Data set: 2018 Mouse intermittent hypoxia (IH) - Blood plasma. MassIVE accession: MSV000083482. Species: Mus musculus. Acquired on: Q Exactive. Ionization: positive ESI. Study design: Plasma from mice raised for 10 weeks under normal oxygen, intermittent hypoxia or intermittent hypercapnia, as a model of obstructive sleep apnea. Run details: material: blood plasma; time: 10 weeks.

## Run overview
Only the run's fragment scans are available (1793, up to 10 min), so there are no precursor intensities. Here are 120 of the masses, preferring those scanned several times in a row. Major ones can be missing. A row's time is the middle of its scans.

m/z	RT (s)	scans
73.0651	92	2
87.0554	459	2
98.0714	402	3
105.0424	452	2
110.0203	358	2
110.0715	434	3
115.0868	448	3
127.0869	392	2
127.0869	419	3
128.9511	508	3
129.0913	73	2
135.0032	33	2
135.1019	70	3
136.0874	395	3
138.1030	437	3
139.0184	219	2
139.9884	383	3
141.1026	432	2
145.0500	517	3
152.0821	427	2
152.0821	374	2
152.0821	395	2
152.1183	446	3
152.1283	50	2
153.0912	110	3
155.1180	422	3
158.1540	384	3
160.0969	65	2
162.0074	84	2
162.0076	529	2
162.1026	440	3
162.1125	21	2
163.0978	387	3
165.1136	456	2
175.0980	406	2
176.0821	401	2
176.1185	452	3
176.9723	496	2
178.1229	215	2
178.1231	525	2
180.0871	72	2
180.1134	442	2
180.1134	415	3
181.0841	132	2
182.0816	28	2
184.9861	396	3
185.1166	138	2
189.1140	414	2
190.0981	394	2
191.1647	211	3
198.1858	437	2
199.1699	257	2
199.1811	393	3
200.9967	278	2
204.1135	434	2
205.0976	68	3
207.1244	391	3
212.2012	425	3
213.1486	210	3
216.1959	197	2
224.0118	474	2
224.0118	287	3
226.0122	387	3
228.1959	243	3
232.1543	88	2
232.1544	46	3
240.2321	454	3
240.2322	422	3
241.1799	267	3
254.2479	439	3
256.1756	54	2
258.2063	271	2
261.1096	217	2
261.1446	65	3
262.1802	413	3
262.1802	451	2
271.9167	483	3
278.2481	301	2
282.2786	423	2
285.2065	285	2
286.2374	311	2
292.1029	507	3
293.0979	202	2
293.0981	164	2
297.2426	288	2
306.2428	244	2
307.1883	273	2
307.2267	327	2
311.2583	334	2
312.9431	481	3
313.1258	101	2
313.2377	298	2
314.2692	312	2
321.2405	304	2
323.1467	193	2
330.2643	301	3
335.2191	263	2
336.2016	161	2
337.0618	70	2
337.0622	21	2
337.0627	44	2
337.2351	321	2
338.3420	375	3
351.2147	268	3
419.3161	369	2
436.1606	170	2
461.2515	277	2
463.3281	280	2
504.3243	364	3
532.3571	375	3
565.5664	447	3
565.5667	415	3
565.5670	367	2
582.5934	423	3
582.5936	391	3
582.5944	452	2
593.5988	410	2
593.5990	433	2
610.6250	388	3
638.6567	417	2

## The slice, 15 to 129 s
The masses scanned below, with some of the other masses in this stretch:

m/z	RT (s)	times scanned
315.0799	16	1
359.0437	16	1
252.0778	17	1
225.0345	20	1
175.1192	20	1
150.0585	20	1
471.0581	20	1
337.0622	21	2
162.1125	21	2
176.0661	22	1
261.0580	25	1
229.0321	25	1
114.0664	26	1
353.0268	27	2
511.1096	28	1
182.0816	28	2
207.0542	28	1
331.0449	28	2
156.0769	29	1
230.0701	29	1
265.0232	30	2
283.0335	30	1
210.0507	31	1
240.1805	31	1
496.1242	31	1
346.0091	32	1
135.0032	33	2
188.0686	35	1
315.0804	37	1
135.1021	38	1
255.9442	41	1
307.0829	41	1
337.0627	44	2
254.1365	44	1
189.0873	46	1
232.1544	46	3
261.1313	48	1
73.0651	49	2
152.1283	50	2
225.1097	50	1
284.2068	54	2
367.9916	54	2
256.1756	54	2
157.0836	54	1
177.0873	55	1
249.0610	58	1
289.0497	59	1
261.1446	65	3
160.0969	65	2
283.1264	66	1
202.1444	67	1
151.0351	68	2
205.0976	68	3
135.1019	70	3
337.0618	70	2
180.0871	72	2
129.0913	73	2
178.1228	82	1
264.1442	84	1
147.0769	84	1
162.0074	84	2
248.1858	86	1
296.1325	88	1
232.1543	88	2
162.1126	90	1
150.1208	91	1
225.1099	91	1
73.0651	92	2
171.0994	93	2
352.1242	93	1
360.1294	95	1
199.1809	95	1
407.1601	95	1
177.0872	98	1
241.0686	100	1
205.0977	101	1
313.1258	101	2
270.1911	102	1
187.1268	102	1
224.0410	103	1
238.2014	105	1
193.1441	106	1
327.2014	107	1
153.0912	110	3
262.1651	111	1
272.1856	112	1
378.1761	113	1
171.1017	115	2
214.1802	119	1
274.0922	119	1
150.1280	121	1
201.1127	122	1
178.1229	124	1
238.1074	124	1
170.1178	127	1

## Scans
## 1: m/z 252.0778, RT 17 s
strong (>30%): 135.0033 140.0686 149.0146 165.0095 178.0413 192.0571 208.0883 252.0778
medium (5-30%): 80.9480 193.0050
Tentatively Ergothioneine, C[N+](C)(C)C(Cc1cnc([S-])[nH]1)C(=O)O or a related isomer (C9H15N3O2S, [M+Na]+). Estimated probability 0.52.
Peaks:
- 252.0778 = C9H15N3NaO2S+ precursor
- 208.0883 = C8H15N3NaS+ loss of CO2
- 193.0050 = C6H6N2NaO2S+ loss of C3H9N
- 192.0571 = C7H11N3NaS+ loss of C2H4O2
- 178.0413 = C6H9N3NaS+ loss of C3H6O2
- 165.0095 = C5H6N2NaOS+ loss of C4H9NO
- 149.0146 = C5H6N2NaS+ loss of C4H9NO2
- 140.0686 = C5H11NNaO2+ loss of C4H4N2S
- 135.0033 = C3H2N3NaO2+•
Possible structures for C9H15N3O2S [M+Na]+ (probability):
- Ergothioneine, C[N+](C)(C)C(Cc1cnc([S-])[nH]1)C(=O)O 0.45
- other 0.55

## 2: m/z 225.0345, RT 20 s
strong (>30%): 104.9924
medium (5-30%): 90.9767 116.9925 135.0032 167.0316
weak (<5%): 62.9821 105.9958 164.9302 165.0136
Ranked ion formulas (unconfirmed): C7H14O4PS+, score 0.15.

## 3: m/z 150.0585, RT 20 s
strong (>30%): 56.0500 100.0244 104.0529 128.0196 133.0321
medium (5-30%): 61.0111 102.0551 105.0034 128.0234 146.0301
Composition C5H12NO2S+; not identified further. Some main peaks are unassigned, so the spectrum may be mixed.

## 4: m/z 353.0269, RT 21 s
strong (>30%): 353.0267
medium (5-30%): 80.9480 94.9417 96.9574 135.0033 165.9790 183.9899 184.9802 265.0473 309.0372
Reads as calcium adduct ion (CaC10H14N2O8Na+). A better scan would help confirm this. Estimated probability 0.77.

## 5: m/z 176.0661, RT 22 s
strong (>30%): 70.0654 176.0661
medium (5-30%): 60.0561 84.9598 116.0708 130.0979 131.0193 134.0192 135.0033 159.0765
Losses from the precursor: C3H6 to 134.0192.

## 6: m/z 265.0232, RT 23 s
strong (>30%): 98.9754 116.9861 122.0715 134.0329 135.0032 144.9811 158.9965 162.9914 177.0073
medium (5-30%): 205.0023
Reads as calcium adduct ion (CaC7H13O8+). Estimated probability 0.92.

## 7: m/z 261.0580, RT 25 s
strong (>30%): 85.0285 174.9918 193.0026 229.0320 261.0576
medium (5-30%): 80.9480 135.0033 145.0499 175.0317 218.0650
Composition C8H14NaO8+; not identified further. A better scan would help confirm this.

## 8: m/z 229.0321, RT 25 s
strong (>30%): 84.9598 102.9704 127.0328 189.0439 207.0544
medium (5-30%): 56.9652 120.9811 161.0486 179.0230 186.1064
Unassigned.

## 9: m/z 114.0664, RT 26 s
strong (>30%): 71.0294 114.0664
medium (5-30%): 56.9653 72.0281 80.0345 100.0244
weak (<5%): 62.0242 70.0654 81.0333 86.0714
Tentative composition C4H8N3O+. The call may need more than this one scan. Some main peaks are unassigned, so the spectrum may be mixed.

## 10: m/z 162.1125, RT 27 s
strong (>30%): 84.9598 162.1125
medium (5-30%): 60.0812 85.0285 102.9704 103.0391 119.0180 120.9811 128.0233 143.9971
Composition C7H16NO3+; not identified further.

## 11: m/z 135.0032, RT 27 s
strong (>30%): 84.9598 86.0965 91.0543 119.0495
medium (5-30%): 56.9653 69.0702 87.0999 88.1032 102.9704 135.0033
Unknown.

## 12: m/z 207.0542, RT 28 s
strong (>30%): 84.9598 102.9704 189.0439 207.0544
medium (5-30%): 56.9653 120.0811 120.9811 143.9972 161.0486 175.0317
Reads as calcium adduct ion (CaC6H15O5+). Estimated probability 0.75.

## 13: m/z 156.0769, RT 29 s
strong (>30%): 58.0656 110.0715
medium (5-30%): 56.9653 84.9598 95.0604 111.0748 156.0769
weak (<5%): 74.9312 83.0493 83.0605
[M+H]+ of C6H9N3O2, probably histidine, NC(Cc1c[nH]cn1)C(=O)O. Estimated probability 0.88. Class: Carboxylic acids and derivatives.
Peaks:
- 156.0769 = C6H10N3O2+ precursor
- 110.0715 = C5H8N3+ histidine immonium
- 95.0604 = C5H7N2+ loss of CH3NO2
- 83.0493 = C5H7O+ loss of CH3N3O
- 58.0656 = C3H8N+ loss of C3H2N2O2
Possible structures for C6H9N3O2 [M+H]+ (probability):
- histidine, NC(Cc1c[nH]cn1)C(=O)O 0.88
- other 0.12

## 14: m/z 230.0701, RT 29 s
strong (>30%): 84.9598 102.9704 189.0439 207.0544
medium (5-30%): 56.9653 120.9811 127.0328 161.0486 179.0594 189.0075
Reads as calcium adduct ion (CaC8H16NO4+). Estimated probability 0.73.

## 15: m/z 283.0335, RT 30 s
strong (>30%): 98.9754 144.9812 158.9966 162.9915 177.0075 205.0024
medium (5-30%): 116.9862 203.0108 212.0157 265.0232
Reads as metal adduct ion. Estimated probability 0.65.

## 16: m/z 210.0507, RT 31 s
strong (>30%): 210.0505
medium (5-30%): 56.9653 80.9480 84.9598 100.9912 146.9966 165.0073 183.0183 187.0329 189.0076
Unassigned.

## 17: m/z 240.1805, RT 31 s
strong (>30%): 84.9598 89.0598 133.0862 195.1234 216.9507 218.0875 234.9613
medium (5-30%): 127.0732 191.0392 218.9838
Composition C10H26NO5+; not identified further. A better scan would help confirm this.

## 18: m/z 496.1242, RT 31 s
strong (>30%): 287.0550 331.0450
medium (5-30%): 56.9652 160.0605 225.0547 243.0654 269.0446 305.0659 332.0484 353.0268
Ranked ion formulas (unconfirmed): C25H22NO10+, score 0.66. If C25H22NO10+: assigned product ions: 331.0450 C16H11O8+, 305.0659 C15H13O7+, 287.0550 C15H11O6+, 269.0446 C15H9O5+, 243.0654 C14H11O4+, 225.0547 C14H9O3+, 160.0605 C6H10NO4+.

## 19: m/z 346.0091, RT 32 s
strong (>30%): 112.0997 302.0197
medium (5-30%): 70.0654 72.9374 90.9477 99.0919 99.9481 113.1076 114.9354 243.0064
Reads as iron adduct ion (FeC10H14N2O8+). Estimated probability 0.67.

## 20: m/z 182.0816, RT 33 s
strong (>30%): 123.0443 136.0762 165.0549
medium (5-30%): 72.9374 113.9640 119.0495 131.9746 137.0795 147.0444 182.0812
[M+H]+ of C9H11NO3, probably Tyrosine, NC(Cc1ccc(O)cc1)C(=O)O. Estimated probability 0.90. Class: Carboxylic acids and derivatives.
Peaks:
- 182.0812 = C9H12NO3+ precursor
- 165.0549 = C9H9O3+ loss of NH3
- 147.0444 = C9H7O2+ loss of H2O + NH3
- 136.0762 = C8H10NO+ tyrosine immonium
- 123.0443 = C7H7O2+ loss of C2H5NO
- 119.0495 = C8H7O+ loss of CH5NO2
Possible structures for C9H11NO3 [M+H]+ (probability):
- Tyrosine, NC(Cc1ccc(O)cc1)C(=O)O 0.90
- other 0.10

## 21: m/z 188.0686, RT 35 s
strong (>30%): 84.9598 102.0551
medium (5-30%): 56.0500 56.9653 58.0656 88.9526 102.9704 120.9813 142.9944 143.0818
[M+Na]+ of C9H11NO2, probably Phenylalanine, NC(Cc1ccccc1)C(=O)O. Another ion of the same compound would help confirm this. Estimated probability 0.72.
Peaks:
- 102.0551 = C4H8NO2+ loss of C5H3Na
- 58.0656 = C3H8N+ loss of C6H3NaO2
- 56.0500 = C3H6N+ loss of C6H5NaO2

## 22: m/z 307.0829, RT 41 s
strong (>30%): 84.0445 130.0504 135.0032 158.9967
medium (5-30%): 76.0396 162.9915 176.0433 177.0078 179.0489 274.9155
By mass alone: 84.0445 C4H6NO+, 76.0396 C2H6NO2+. Often a marker: 84.0445 (glutamate or glutamine fragment); isomers are possible.

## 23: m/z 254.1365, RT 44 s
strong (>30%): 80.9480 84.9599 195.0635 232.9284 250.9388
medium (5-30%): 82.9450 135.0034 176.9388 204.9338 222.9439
Composition C11H21NNaO4+; not identified further. Another ion of the same compound would help confirm this. Some main peaks are unassigned, so the spectrum may be mixed.

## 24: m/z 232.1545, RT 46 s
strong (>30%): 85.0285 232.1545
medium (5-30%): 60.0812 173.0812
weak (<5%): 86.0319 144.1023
CAR 4:0, C11H21NO4, [M+H]+ (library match).
Peaks:
- 232.1545 = C11H22NO4+ precursor
- 173.0812 = C8H13O4+ loss of C3H9N
- 144.1023 = C7H14NO2+ loss of C4H8O2
- 85.0285 = C4H5O2+ loss of C7H17NO2
- 60.0812 = C3H10N+ loss of C8H12O4

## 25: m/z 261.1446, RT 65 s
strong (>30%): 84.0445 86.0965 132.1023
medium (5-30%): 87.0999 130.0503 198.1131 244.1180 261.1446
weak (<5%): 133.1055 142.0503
Level 2: gamma-Glutamylleucine | C11H20N2O5 | [M+H]+ | CC(C)CC(NC(=O)CCC(N)C(=O)O)C(=O)O Isomers are not excluded.
Peaks:
- 261.1446 = C11H21N2O5+ precursor
- 244.1180 = C11H18NO5+ loss of NH3
- 198.1131 = C10H16NO3+ loss of CH5NO2
- 142.0503 = C6H8NO3+ loss of C5H13NO2
- 132.1023 = C6H14NO2+ loss of C5H7NO3
- 130.0503 = C5H8NO3+ loss of C6H13NO2
- 86.0965 = C5H12N+ loss of C6H9NO5
- 84.0445 = C4H6NO+ loss of C7H15NO4

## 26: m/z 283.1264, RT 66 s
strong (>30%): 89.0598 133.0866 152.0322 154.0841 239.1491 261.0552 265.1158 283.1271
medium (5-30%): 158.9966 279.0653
Comes out with scan 25, and the two masses fit one molecule, C11H20N2O5, as [M+H]+ there and [M+Na]+ here. Tentatively gamma-Glutamylleucine, CC(C)CC(NC(=O)CCC(N)C(=O)O)C(=O)O or a related isomer (C11H20N2O5, [M+Na]+). Another ion of the same compound would help confirm this. Estimated probability 0.54.
Peaks:
- 283.1271 = C11H20N2NaO5+ precursor
- 265.1158 = C11H18N2NaO4+ loss of H2O
- 154.0841 = C6H13NNaO2+ loss of C5H7NO3
- 152.0322 = C5H7NNaO3+ loss of C6H13NO2
- 133.0866 = C6H13O3+ loss of C5H7N2NaO2
- 89.0598 = C4H9O2+ loss of C7H11N2NaO3

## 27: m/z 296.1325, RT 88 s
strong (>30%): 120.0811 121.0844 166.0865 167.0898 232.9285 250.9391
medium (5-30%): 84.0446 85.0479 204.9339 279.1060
Losses from the precursor: NH3 to 279.1060, C5H7NO3 to 167.0898. By mass alone: 120.0811 C8H10N+, 84.0446 C4H6NO+. Often a marker: 120.0811 (phenylalanine immonium), 84.0446 (glutamate or glutamine fragment); isomers are possible.

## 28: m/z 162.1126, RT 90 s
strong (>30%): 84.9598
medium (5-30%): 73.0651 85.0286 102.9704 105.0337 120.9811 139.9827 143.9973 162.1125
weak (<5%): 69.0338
Composition C7H16NO3+; not identified further. A better scan would help confirm this. Some main peaks are unassigned, so the spectrum may be mixed.

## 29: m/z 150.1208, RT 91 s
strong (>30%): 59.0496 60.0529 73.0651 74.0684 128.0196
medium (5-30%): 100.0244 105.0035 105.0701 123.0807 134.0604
Composition C7H17O3+; not identified further. What was isolated is the M+1 isotope of that ion.

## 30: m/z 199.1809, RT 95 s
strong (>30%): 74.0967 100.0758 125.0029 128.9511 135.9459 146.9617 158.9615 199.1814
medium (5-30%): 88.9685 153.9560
Tentative composition C11H23N2O+. The call may need more than this one scan. Some main peaks are unassigned, so the spectrum may be mixed.

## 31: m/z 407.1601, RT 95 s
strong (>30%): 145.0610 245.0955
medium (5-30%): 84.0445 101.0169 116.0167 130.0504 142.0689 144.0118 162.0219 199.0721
Tentative composition C15H27N4O7S+. Estimated probability 0.53.
Peaks:
- 245.0955 = C10H17N2O3S+ loss of C5H10N2O4
- 199.0721 = C8H11N2O4+
- 162.0219 = C5H8NO3S+
- 145.0610 = C5H9N2O3+
- 144.0118 = C5H6NO2S+
- 142.0689 = C7H12NS+
- 130.0504 = C5H8NO3+
- 116.0167 = C4H6NOS+
- 101.0169 = C3H5N2S+
- 84.0445 = C4H6NO+

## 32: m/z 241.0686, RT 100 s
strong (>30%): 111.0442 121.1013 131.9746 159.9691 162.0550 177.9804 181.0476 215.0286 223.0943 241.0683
Tentative composition C9H14NaO6+. The call may need more than this one scan.

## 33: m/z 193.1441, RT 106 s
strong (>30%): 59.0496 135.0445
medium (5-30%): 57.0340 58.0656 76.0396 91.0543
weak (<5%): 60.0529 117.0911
Likely formula C9H20O4 ([M+H]+, ion C9H21O4+). Estimated probability 0.76.
Peaks:
- 91.0543 = C7H7+
- 59.0496 = C3H7O+ loss of C6H14O3
- 57.0340 = C3H5O+
Possible structures for C9H20O4 [M+H]+ (probability):
- 2-[2-(2-hydroxypropoxy)propoxy]propan-1-ol, CC(O)COC(C)COC(C)CO 0.11
- 2-[2-(3-hydroxypropoxy)propoxy]propan-1-ol, CC(CO)OCC(C)OCCCO 0.04
- other 0.85

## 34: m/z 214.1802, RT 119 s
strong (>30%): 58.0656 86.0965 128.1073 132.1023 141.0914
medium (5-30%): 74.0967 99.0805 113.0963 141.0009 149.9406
Tentative composition C12H24NO2+. Estimated probability 0.89.
Peaks:
- 141.0914 = C8H13O2+ loss of C4H11N
- 132.1023 = C6H14NO2+ loss of C6H10
- 128.1073 = C7H14NO+ loss of C5H10O
- 113.0963 = C7H13O+ loss of C5H11NO
- 99.0805 = C6H11O+ loss of C6H13NO
- 86.0965 = C5H12N+ loss of C7H12O2
- 74.0967 = C4H12N+ loss of C8H12O2
- 58.0656 = C3H8N+ loss of C9H16O2

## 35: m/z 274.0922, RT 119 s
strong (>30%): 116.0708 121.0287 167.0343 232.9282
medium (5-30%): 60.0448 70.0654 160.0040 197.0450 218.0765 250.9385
Tentative composition C11H16NO7+. Estimated probability 0.86.
Peaks:
- 197.0450 = C9H9O5+ loss of C2H7NO2
- 167.0343 = C8H7O4+ loss of C3H9NO3
- 121.0287 = C7H5O2+ loss of C4H11NO5
- 116.0708 = C5H10NO2+ loss of C6H6O5
- 70.0654 = C4H8N+
- 60.0448 = C2H6NO+

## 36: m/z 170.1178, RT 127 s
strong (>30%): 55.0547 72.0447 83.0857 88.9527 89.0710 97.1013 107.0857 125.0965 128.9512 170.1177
Composition C9H16NO2+; not identified further. Estimated probability 1.00.
Peaks:
- 170.1177 = C9H16NO2+ precursor
- 125.0965 = C8H13O+ loss of CH3NO
- 107.0857 = C8H11+ loss of CH5NO2
- 97.1013 = C7H13+ loss of C2H3NO2
- 83.0857 = C6H11+ loss of C3H5NO2
- 72.0447 = C3H6NO+ loss of C6H10O
- 55.0547 = C4H7+ loss of C5H9NO2

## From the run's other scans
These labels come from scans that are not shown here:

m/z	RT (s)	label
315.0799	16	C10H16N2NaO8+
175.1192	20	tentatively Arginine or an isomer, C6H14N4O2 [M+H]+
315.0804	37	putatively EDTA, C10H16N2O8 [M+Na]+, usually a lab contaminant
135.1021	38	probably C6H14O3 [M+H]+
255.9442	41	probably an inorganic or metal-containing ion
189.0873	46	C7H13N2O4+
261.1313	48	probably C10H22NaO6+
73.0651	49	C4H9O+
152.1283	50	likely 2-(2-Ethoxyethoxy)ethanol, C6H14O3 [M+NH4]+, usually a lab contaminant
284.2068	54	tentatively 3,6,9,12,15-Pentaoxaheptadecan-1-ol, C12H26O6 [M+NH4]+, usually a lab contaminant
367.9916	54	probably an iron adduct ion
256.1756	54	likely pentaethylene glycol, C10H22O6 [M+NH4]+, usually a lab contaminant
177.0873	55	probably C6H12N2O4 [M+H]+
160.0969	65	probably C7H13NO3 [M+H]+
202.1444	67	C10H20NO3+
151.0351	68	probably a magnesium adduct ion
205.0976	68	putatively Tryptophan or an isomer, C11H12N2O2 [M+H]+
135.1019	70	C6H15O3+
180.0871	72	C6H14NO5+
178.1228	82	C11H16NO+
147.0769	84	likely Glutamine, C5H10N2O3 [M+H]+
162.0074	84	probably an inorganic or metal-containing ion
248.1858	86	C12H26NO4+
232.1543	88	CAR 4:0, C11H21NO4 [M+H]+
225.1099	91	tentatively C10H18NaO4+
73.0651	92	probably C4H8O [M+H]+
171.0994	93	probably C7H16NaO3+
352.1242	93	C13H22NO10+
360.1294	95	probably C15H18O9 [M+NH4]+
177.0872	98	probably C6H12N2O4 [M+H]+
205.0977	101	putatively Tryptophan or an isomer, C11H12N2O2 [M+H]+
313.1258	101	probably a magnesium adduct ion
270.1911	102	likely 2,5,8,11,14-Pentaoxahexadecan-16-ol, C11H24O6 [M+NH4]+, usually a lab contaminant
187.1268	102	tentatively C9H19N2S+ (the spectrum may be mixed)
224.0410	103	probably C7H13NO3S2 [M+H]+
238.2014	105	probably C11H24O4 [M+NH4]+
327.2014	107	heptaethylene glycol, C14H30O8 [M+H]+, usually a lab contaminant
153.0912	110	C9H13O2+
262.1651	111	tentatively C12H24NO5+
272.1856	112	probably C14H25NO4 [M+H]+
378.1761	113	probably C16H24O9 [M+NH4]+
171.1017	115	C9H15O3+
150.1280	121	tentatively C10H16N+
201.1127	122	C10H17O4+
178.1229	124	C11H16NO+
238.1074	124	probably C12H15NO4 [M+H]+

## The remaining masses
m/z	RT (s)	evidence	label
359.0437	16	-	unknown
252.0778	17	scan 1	tentatively Ergothioneine or an isomer, C9H15N3O2S [M+Na]+
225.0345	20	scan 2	unknown
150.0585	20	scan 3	probably C5H12NO2S+ (the spectrum may be mixed)
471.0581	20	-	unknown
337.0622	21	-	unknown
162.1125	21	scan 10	probably C7H16NO3+
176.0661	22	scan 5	unknown
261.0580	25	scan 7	probably C8H14NaO8+
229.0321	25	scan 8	unknown
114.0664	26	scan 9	tentatively C4H8N3O+ (the spectrum may be mixed)
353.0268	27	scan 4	probably a calcium adduct ion
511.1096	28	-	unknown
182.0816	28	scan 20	likely Tyrosine, C9H11NO3 [M+H]+
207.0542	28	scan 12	probably a calcium adduct ion
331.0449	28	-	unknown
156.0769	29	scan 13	likely histidine, C6H9N3O2 [M+H]+
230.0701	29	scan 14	probably a calcium adduct ion
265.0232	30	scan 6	probably a calcium adduct ion
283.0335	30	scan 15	probably a metal adduct ion
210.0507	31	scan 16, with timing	probably [M+2Na-H]+ of the molecule that gives 188.0686 (likely Phenylalanine)
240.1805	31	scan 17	probably C10H26NO5+
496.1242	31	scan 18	unknown
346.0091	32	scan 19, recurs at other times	probably an iron adduct ion (perhaps background, or a peak's tail)
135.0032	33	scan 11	unknown
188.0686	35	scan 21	likely Phenylalanine, C9H11NO2 [M+Na]+
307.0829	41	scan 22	unknown
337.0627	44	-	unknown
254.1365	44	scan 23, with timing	probably [M+Na]+ of the molecule that gives 232.1544 (putatively CAR 4:0)
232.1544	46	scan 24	putatively CAR 4:0, C11H21NO4 [M+H]+
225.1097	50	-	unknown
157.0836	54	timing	probably [M+Na]+ of the molecule that gives 152.1283 (likely 2-(2-Ethoxyethoxy)ethanol), usually a lab contaminant
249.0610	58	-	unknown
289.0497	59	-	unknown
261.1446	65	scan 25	putatively gamma-Glutamylleucine or an isomer, C11H20N2O5 [M+H]+
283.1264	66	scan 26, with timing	probably [M+Na]+ of the molecule that gives 261.1446 (putatively gamma-Glutamylleucine or an isomer)
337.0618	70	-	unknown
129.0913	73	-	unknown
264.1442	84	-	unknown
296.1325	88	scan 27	unknown
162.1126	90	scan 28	probably C7H16NO3+ (the spectrum may be mixed)
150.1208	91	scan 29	perhaps an isotope peak of C7H17O3+
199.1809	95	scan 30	tentatively C11H23N2O+ (the spectrum may be mixed)
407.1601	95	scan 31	tentatively C15H27N4O7S+
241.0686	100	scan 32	tentatively C9H14NaO6+
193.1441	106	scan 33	probably C9H20O4 [M+H]+
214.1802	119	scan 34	tentatively C12H24NO2+
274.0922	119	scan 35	tentatively C11H16NO7+
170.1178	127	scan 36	C9H16NO2+

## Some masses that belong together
- At 35 s, 2 masses probably come from one molecule, likely Phenylalanine (C9H11NO2): 188.0686 [M+Na]+ and 210.0507 [M+2Na-H]+.
- At 46 s, 2 masses probably come from one molecule, putatively CAR 4:0 (C11H21NO4): 232.1544 [M+H]+ and 254.1365 [M+Na]+.
- At 50 s, 2 masses probably come from one molecule, likely 2-(2-Ethoxyethoxy)ethanol (C6H14O3), usually a lab contaminant: 152.1283 [M+NH4]+ and 157.0836 [M+Na]+.
- At 65 s, 2 masses probably come from one molecule, putatively gamma-Glutamylleucine or an isomer (C11H20N2O5): 261.1446 [M+H]+ and 283.1264 [M+Na]+.